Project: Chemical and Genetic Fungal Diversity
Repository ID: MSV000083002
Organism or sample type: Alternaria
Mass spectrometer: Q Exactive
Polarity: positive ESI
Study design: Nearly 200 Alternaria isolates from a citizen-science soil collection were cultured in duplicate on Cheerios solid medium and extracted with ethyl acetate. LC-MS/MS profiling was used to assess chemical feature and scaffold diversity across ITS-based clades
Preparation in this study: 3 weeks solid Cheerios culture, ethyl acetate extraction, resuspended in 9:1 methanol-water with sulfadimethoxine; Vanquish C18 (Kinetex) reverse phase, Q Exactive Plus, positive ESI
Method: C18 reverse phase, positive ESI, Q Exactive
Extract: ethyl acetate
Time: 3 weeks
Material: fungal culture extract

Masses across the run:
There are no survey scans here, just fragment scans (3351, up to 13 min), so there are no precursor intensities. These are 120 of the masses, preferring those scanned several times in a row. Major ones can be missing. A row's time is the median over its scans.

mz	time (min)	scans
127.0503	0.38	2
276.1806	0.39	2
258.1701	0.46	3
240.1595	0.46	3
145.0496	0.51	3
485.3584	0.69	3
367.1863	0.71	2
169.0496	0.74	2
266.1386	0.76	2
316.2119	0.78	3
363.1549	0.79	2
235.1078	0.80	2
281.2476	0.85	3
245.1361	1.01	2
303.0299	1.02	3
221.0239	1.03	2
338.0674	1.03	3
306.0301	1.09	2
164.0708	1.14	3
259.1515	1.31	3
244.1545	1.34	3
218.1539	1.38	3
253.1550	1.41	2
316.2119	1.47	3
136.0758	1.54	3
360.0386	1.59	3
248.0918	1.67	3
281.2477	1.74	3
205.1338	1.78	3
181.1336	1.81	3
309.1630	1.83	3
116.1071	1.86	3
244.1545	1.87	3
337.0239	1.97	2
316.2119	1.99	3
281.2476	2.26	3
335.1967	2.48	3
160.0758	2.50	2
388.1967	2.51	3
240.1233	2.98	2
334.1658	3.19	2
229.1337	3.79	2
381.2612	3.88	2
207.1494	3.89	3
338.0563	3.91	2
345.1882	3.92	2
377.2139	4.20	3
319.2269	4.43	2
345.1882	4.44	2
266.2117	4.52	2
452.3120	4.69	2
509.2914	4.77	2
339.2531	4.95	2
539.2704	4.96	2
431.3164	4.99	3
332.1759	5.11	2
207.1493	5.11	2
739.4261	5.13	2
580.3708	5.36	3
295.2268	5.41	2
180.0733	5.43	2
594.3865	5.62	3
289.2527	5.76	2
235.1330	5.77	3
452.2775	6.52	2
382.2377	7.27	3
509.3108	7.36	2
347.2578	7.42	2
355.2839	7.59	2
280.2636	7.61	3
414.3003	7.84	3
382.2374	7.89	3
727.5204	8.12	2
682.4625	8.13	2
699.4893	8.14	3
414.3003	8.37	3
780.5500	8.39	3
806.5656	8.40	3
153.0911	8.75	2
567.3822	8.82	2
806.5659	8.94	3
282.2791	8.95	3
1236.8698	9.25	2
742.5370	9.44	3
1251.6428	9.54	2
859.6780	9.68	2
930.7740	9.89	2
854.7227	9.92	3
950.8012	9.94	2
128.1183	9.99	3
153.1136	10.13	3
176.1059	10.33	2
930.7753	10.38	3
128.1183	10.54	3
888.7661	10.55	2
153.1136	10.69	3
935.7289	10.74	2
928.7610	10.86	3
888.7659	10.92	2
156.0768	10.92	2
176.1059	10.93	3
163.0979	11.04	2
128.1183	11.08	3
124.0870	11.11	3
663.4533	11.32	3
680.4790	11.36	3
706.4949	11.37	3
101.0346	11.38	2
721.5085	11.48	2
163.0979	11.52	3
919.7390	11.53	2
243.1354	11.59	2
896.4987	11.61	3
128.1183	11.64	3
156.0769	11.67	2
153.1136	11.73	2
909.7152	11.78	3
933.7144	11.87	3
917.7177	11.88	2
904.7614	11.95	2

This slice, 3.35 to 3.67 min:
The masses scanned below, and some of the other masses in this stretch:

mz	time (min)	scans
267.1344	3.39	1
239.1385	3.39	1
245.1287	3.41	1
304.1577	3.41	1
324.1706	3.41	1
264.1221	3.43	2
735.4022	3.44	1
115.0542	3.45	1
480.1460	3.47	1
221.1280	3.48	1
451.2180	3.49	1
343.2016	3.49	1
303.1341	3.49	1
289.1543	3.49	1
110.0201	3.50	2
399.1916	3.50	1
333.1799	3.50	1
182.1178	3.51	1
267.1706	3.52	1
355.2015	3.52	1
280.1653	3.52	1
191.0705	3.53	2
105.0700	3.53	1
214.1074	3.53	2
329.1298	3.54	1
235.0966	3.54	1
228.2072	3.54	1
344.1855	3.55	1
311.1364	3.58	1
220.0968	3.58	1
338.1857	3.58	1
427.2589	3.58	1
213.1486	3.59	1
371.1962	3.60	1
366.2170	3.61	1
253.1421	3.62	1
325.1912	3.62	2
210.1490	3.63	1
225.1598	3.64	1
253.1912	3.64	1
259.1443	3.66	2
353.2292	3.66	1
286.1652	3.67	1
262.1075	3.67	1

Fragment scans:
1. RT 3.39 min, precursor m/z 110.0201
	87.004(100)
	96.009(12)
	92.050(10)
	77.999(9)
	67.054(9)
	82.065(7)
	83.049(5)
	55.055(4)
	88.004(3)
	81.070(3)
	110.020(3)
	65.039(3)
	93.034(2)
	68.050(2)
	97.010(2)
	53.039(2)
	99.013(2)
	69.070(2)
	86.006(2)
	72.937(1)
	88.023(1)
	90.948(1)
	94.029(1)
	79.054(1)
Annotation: No confident formula. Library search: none.

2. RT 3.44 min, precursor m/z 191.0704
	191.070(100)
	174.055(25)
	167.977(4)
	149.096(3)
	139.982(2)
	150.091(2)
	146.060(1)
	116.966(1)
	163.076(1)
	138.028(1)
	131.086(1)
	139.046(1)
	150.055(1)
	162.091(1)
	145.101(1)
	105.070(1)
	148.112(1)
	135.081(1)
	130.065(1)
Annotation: Tentative composition C11H11O3+. A better scan would help confirm this.

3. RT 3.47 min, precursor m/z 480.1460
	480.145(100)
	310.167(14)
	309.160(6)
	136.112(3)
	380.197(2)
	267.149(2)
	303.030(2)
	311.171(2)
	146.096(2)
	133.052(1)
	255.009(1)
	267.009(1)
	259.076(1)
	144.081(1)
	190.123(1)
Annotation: Fragments with one fitting formula: 146.096 C10H12N+, 136.112 C9H14N+. No confident formula. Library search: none.

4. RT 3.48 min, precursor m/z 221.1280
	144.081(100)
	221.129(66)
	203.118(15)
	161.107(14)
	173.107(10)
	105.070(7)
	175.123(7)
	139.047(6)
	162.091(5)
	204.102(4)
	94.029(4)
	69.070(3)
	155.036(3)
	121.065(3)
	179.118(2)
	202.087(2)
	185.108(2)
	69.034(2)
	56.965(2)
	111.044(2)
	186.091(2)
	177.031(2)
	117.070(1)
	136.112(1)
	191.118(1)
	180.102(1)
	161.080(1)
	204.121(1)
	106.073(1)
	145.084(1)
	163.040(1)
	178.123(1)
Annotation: Tentative composition C12H17N2O2+. (p = 0.80). Likely class: Indoles and derivatives.
Assigned peaks: 105.070 = C8H9+; 144.081 = C10H10N+ loss of C2H7NO2; 161.107 = C10H13N2+ loss of C2H4O2; 162.091 = C10H12NO+ loss of C2H5NO; 173.107 = C11H13N2+ loss of CH4O2; 175.123 = C11H15N2+ loss of CH2O2; 203.118 = C12H15N2O+ loss of H2O; 221.129 = precursor

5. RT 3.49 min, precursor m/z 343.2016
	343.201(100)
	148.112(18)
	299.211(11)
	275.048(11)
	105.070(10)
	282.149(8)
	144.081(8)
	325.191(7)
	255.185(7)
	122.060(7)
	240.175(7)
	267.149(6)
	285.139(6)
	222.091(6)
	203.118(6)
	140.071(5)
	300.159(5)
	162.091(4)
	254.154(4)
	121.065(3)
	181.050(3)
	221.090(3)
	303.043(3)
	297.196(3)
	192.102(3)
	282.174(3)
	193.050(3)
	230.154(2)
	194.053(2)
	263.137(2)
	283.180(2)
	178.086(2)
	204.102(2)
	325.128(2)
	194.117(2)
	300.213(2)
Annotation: Likely formula C20H26N2O3 ([M+H]+, ion C20H27N2O3+). (p = 0.82).
Assigned peaks: 105.070 = C8H9+; 121.065 = C8H9O+; 122.060 = C7H8NO+; 140.071 = C7H10NO2+; 144.081 = C10H10N+; 148.112 = C10H14N+; 162.091 = C10H12NO+; 178.086 = C10H12NO2+; 192.102 = C11H14NO2+; 194.117 = C11H16NO2+; 203.118 = C12H15N2O+; 204.102 = C12H14NO2+; 230.154 = C15H20NO+; 240.175 = C17H22N+; 254.154 = C17H20NO+ loss of C3H7NO2; 255.185 = C17H23N2+ loss of C3H4O3; 267.149 = C17H19N2O+ loss of C3H8O2; 282.149 = C18H20NO2+ loss of C2H7NO; 283.180 = C18H23N2O+ loss of C2H4O2; 297.196 = C19H25N2O+ loss of CH2O2; 299.211 = C19H27N2O+ loss of CO2; 300.159 = C18H22NO3+ loss of C2H5N; 325.191 = C20H25N2O2+ loss of H2O; 343.201 = precursor

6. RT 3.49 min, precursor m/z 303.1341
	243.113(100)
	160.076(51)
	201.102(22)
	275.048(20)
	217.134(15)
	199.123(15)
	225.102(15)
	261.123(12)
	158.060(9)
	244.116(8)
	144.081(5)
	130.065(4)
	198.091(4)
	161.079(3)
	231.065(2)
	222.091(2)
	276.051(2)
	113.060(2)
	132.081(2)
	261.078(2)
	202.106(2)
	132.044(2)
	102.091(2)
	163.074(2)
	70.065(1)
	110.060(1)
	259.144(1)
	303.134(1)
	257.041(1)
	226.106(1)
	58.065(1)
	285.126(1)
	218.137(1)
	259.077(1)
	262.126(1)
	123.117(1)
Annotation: Likely formula C16H18N2O4 ([M+H]+, ion C16H19N2O4+). (p = 0.87).
Assigned peaks: 130.065 = C9H8N+; 144.081 = C10H10N+; 158.060 = C10H8NO+; 160.076 = C10H10NO+; 199.123 = C13H15N2+; 201.102 = C12H13N2O+; 217.134 = C13H17N2O+ loss of C3H2O3; 225.102 = C14H13N2O+ loss of C2H6O3; 243.113 = C14H15N2O2+ loss of C2H4O2; 261.123 = C14H17N2O3+ loss of C2H2O; 303.134 = precursor

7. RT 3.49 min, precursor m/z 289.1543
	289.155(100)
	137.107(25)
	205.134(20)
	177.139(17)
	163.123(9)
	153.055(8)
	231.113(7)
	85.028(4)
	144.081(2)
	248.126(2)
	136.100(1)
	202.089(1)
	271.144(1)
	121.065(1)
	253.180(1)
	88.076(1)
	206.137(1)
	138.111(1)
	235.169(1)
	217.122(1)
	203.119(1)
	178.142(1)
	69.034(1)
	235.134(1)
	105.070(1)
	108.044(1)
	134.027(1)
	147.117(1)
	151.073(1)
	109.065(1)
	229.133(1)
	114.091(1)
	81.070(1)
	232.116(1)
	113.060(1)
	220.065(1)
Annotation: Likely formula C16H20N2O3 ([M+H]+, ion C16H21N2O3+). (p = 0.86).
Assigned peaks: 85.028 = C4H5O2+; 88.076 = C4H10NO+; 121.065 = C8H9O+; 137.107 = C8H13N2+; 144.081 = C10H10N+; 153.055 = C8H9O3+; 163.123 = C10H15N2+; 177.139 = C11H17N2+; 205.134 = C12H17N2O+ loss of C4H4O2; 217.122 = C14H17O2+ loss of C2H4N2O; 231.113 = C13H15N2O2+ loss of C3H6O; 271.144 = C16H19N2O2+ loss of H2O; 289.155 = precursor

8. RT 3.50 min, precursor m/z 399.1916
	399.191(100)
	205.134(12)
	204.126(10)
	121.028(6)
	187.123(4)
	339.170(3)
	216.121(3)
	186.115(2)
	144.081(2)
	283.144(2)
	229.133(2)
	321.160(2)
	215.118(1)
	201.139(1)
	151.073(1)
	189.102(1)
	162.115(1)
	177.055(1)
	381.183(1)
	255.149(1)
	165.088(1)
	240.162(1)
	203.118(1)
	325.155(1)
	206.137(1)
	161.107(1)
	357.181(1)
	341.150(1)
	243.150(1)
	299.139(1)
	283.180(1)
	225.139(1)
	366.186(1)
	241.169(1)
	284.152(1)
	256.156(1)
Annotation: Likely formula C22H26N2O5 ([M+H]+, ion C22H27N2O5+). (p = 0.84).
Assigned peaks: 121.028 = C7H5O2+; 144.081 = C10H10N+; 161.107 = C10H13N2+; 162.115 = C10H14N2+•; 177.055 = C10H9O3+; 186.115 = C12H14N2+•; 187.123 = C12H15N2+; 189.102 = C11H13N2O+; 201.139 = C13H17N2+; 203.118 = C12H15N2O+; 204.126 = C12H16N2O+•; 205.134 = C12H17N2O+; 215.118 = C13H15N2O+; 225.139 = C15H17N2+; 229.133 = C14H17N2O+; 243.150 = C15H19N2O+; 255.149 = C16H19N2O+; 283.144 = C17H19N2O2+; 283.180 = C18H23N2O+; 299.139 = C17H19N2O3+; 321.160 = C20H21N2O2+ loss of C2H6O3; 325.155 = C19H21N2O3+ loss of C3H6O2; 339.170 = C20H23N2O3+ loss of C2H4O2; 341.150 = C19H21N2O4+ loss of C3H6O; 357.181 = C20H25N2O4+ loss of C2H2O; 399.191 = precursor

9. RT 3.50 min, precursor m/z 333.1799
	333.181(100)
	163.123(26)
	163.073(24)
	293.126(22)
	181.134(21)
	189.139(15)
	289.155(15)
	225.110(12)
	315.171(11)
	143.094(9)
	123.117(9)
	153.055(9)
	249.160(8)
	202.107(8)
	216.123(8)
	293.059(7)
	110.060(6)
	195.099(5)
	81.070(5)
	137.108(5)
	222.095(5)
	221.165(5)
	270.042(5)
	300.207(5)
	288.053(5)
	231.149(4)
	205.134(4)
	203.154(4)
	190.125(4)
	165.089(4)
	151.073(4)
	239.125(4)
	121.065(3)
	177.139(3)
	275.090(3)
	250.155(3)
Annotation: Neutral losses: H2O to 315.171. Fragments with one fitting formula: 163.123 C10H15N2+, 153.055 C8H9O3+, 137.108 C8H13N2+, 123.117 C9H15+, 121.065 C8H9O+, 110.060 C6H8NO+, 81.070 C6H9+. No confident formula. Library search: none.

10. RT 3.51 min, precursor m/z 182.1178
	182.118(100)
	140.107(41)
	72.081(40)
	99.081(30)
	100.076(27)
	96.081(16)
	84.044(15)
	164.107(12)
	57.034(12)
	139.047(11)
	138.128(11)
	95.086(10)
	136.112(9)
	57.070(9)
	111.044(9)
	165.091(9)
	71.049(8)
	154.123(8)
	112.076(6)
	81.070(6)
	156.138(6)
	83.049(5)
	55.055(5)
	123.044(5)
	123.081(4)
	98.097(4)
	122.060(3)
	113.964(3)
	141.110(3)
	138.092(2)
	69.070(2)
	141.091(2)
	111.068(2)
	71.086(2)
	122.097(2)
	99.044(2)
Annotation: Composition C10H16NO2+; not identified further. (p = 0.99).
Assigned peaks: 55.055 = C4H7+; 57.034 = C3H5O+; 57.070 = C4H9+; 69.070 = C5H9+; 71.049 = C4H7O+; 71.086 = C5H11+; 72.081 = C4H10N+; 81.070 = C6H9+; 83.049 = C5H7O+ loss of C5H9NO; 84.044 = C4H6NO+ loss of C6H10O; 95.086 = C7H11+ loss of C3H5NO2; 96.081 = C6H10N+ loss of C4H6O2; 98.097 = C6H12N+ loss of C4H4O2; 99.044 = C5H7O2+ loss of C5H9N; 99.081 = C6H11O+ loss of C4H5NO; 100.076 = C5H10NO+ loss of C5H6O; 111.044 = C6H7O2+ loss of C4H9N; 112.076 = C6H10NO+ loss of C4H6O; 122.060 = C7H8NO+ loss of C3H8O; 122.097 = C8H12N+ loss of C2H4O2; 123.044 = C7H7O2+ loss of C3H9N; 123.081 = C8H11O+ loss of C2H5NO; 136.112 = C9H14N+ loss of CH2O2; 138.092 = C8H12NO+ loss of C2H4O; 138.128 = C9H16N+ loss of CO2; 140.107 = C8H14NO+ loss of C2H2O; 141.091 = C8H13O2+ loss of C2H3N; 154.123 = C9H16NO+ loss of CO; 164.107 = C10H14NO+ loss of H2O; 165.091 = C10H13O2+ loss of NH3; 182.118 = precursor

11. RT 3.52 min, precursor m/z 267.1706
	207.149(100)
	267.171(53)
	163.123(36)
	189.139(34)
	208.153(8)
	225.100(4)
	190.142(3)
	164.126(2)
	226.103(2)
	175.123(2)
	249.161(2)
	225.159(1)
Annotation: Likely formula C14H22N2O3 ([M+H]+, ion C14H23N2O3+). (p = 0.84).
Assigned peaks: 163.123 = C10H15N2+; 189.139 = C12H17N2+ loss of C2H6O3; 207.149 = C12H19N2O+ loss of C2H4O2; 267.171 = precursor

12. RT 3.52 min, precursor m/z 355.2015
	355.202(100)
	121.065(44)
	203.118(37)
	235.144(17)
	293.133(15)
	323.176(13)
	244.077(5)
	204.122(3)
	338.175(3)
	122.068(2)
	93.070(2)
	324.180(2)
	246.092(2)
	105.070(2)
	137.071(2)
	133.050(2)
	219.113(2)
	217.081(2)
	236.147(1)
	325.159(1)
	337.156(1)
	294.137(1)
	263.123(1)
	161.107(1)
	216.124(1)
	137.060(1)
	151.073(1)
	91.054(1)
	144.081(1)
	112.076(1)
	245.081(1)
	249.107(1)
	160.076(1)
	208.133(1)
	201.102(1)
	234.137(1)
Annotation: Tentative composition C21H27N2O3+. A better scan would help confirm this. (p = 0.71).
Assigned peaks: 93.070 = C7H9+; 121.065 = C8H9O+; 203.118 = C12H15N2O+; 235.144 = C13H19N2O2+; 323.176 = C20H23N2O2+ loss of CH4O; 338.175 = C21H24NO3+ loss of NH3; 355.202 = precursor

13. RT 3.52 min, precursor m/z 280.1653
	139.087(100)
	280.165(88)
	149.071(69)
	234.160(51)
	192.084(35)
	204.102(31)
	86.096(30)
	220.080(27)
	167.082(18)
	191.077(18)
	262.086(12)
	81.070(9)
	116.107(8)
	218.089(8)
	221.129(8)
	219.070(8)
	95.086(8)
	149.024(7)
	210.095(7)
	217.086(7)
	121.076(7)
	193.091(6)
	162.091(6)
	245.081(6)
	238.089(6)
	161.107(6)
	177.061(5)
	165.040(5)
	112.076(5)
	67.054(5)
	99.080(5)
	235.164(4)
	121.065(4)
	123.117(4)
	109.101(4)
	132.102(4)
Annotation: Likely formula C14H21N3O3 ([M+H]+, ion C14H22N3O3+). (p = 0.81). Likely class: Carboxylic acids and derivatives.
Assigned peaks: 67.054 = C5H7+; 81.070 = C6H9+; 86.096 = C5H12N+; 95.086 = C7H11+; 99.080 = C6H11O+; 112.076 = C6H10NO+; 116.107 = C6H14NO+; 121.065 = C8H9O+; 121.076 = C7H9N2+; 123.117 = C9H15+; 139.087 = C7H11N2O+; 149.024 = C8H5O3+; 149.071 = C8H9N2O+; 161.107 = C10H13N2+; 162.091 = C10H12NO+; 167.082 = C8H11N2O2+; 204.102 = C12H14NO2+ loss of C2H8N2O; 221.129 = C12H17N2O2+ loss of C2H5NO; 234.160 = C13H20N3O+ loss of CH2O2; 280.165 = precursor

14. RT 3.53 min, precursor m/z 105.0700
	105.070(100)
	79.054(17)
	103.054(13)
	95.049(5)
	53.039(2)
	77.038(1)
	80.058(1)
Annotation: Composition C8H9+; not identified further. (p = 1.00).
Assigned peaks: 53.039 = C4H5+ loss of C4H4; 77.038 = C6H5+ loss of C2H4; 79.054 = C6H7+ loss of C2H2; 105.070 = precursor

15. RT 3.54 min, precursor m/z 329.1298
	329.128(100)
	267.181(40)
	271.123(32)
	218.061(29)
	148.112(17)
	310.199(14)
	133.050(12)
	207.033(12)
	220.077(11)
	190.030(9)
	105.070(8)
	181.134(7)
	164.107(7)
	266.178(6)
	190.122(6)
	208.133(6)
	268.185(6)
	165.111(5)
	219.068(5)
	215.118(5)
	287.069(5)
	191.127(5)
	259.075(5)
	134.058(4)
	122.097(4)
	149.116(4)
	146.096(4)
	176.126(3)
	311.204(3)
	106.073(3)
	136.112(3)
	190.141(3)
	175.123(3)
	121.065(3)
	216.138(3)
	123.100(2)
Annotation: Fragments with one fitting formula: 164.107 C10H14NO+, 148.112 C10H14N+, 146.096 C10H12N+, 136.112 C9H14N+, 122.097 C8H12N+, 121.065 C8H9O+, 105.070 C8H9+. No confident formula. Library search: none.

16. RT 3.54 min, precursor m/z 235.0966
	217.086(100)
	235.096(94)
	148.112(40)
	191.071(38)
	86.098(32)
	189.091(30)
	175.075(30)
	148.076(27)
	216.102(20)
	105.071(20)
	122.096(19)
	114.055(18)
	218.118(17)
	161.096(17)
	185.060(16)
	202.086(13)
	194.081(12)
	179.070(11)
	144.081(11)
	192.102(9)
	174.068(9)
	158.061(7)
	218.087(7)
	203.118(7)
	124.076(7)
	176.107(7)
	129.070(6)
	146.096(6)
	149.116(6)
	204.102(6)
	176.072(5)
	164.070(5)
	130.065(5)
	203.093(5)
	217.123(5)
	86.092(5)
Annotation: Neutral losses: H2O to 217.086, CH2O2 to 189.091, C2H4O2 to 175.075, C2H2O3 to 161.096. Fragments with one fitting formula: 144.081 C10H10N+, 129.070 C10H9+, 124.076 C7H10NO+, 114.055 C5H8NO2+. No confident formula. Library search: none.

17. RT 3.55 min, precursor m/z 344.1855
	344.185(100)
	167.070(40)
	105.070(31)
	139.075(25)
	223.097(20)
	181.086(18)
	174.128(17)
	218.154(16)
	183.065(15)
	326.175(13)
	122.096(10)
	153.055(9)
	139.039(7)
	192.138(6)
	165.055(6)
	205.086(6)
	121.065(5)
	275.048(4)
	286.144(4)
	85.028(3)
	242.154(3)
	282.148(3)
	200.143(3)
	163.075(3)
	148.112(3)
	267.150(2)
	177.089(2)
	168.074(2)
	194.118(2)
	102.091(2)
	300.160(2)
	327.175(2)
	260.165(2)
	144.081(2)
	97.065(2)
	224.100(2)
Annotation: Composition C20H26NO4+; not identified further. (p = 1.00).
Assigned peaks: 85.028 = C4H5O2+; 97.065 = C6H9O+; 102.091 = C5H12NO+; 105.070 = C8H9+; 121.065 = C8H9O+; 122.096 = C8H12N+; 139.039 = C7H7O3+; 139.075 = C8H11O2+; 144.081 = C10H10N+; 148.112 = C10H14N+; 153.055 = C8H9O3+; 163.075 = C10H11O2+; 165.055 = C9H9O3+; 167.070 = C9H11O3+; 174.128 = C12H16N+; 181.086 = C10H13O3+; 183.065 = C9H11O4+; 192.138 = C12H18NO+; 194.118 = C11H16NO2+; 200.143 = C14H18N+; 205.086 = C12H13O3+; 218.154 = C14H20NO+; 223.097 = C12H15O4+; 242.154 = C16H20NO+; 260.165 = C16H22NO2+ loss of C4H4O2; 286.144 = C17H20NO3+ loss of C3H6O; 300.160 = C18H22NO3+ loss of C2H4O; 326.175 = C20H24NO3+ loss of H2O; 344.185 = precursor

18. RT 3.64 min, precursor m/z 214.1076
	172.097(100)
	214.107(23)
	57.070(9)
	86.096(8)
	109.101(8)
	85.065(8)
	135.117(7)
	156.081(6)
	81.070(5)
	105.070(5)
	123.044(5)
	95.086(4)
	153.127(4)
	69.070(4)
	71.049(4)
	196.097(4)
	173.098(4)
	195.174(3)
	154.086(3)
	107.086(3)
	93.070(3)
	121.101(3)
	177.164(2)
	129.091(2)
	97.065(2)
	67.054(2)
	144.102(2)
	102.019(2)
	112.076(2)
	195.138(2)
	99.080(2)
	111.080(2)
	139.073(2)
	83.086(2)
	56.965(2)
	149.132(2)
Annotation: Composition C10H16NO4+; not identified further. (p = 1.00).
Assigned peaks: 57.070 = C4H9+; 81.070 = C6H9+; 85.065 = C5H9O+; 86.096 = C5H12N+; 95.086 = C7H11+; 105.070 = C8H9+; 109.101 = C8H13+; 123.044 = C7H7O2+ loss of C3H9NO2; 172.097 = C8H14NO3+ loss of C2H2O; 214.107 = precursor

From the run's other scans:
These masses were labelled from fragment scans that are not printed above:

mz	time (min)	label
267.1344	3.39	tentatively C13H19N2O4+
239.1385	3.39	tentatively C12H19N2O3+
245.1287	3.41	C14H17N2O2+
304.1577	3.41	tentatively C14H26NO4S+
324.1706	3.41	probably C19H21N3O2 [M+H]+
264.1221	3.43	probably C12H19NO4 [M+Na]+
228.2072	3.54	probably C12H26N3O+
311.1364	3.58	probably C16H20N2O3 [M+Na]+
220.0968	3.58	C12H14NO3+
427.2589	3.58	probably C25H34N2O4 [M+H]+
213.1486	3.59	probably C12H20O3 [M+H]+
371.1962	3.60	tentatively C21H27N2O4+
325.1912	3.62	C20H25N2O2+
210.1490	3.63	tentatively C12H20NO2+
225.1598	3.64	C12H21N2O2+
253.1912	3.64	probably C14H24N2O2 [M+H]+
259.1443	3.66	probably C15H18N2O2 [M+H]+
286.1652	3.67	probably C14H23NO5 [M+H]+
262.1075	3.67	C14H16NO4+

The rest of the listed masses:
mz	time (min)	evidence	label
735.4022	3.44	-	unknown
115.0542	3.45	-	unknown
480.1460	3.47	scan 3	unknown
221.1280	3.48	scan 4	tentatively C12H17N2O2+
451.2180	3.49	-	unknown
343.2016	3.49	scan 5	probably C20H26N2O3 [M+H]+
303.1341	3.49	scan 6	probably C16H18N2O4 [M+H]+
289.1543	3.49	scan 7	probably C16H20N2O3 [M+H]+
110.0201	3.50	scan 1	unknown
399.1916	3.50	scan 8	probably C22H26N2O5 [M+H]+
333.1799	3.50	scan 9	unknown
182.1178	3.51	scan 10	C10H16NO2+
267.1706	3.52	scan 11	probably C14H22N2O3 [M+H]+
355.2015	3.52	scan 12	tentatively C21H27N2O3+
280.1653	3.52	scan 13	probably C14H21N3O3 [M+H]+
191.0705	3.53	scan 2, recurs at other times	tentatively C11H11O3+ (perhaps background, or a peak's tail)
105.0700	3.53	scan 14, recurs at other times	C8H9+ (perhaps background, or a peak's tail)
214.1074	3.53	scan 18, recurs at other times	C10H16NO4+ (perhaps background, or a peak's tail)
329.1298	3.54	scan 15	unknown
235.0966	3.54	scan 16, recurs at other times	unknown (perhaps background, or a peak's tail)
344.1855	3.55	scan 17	C20H26NO4+
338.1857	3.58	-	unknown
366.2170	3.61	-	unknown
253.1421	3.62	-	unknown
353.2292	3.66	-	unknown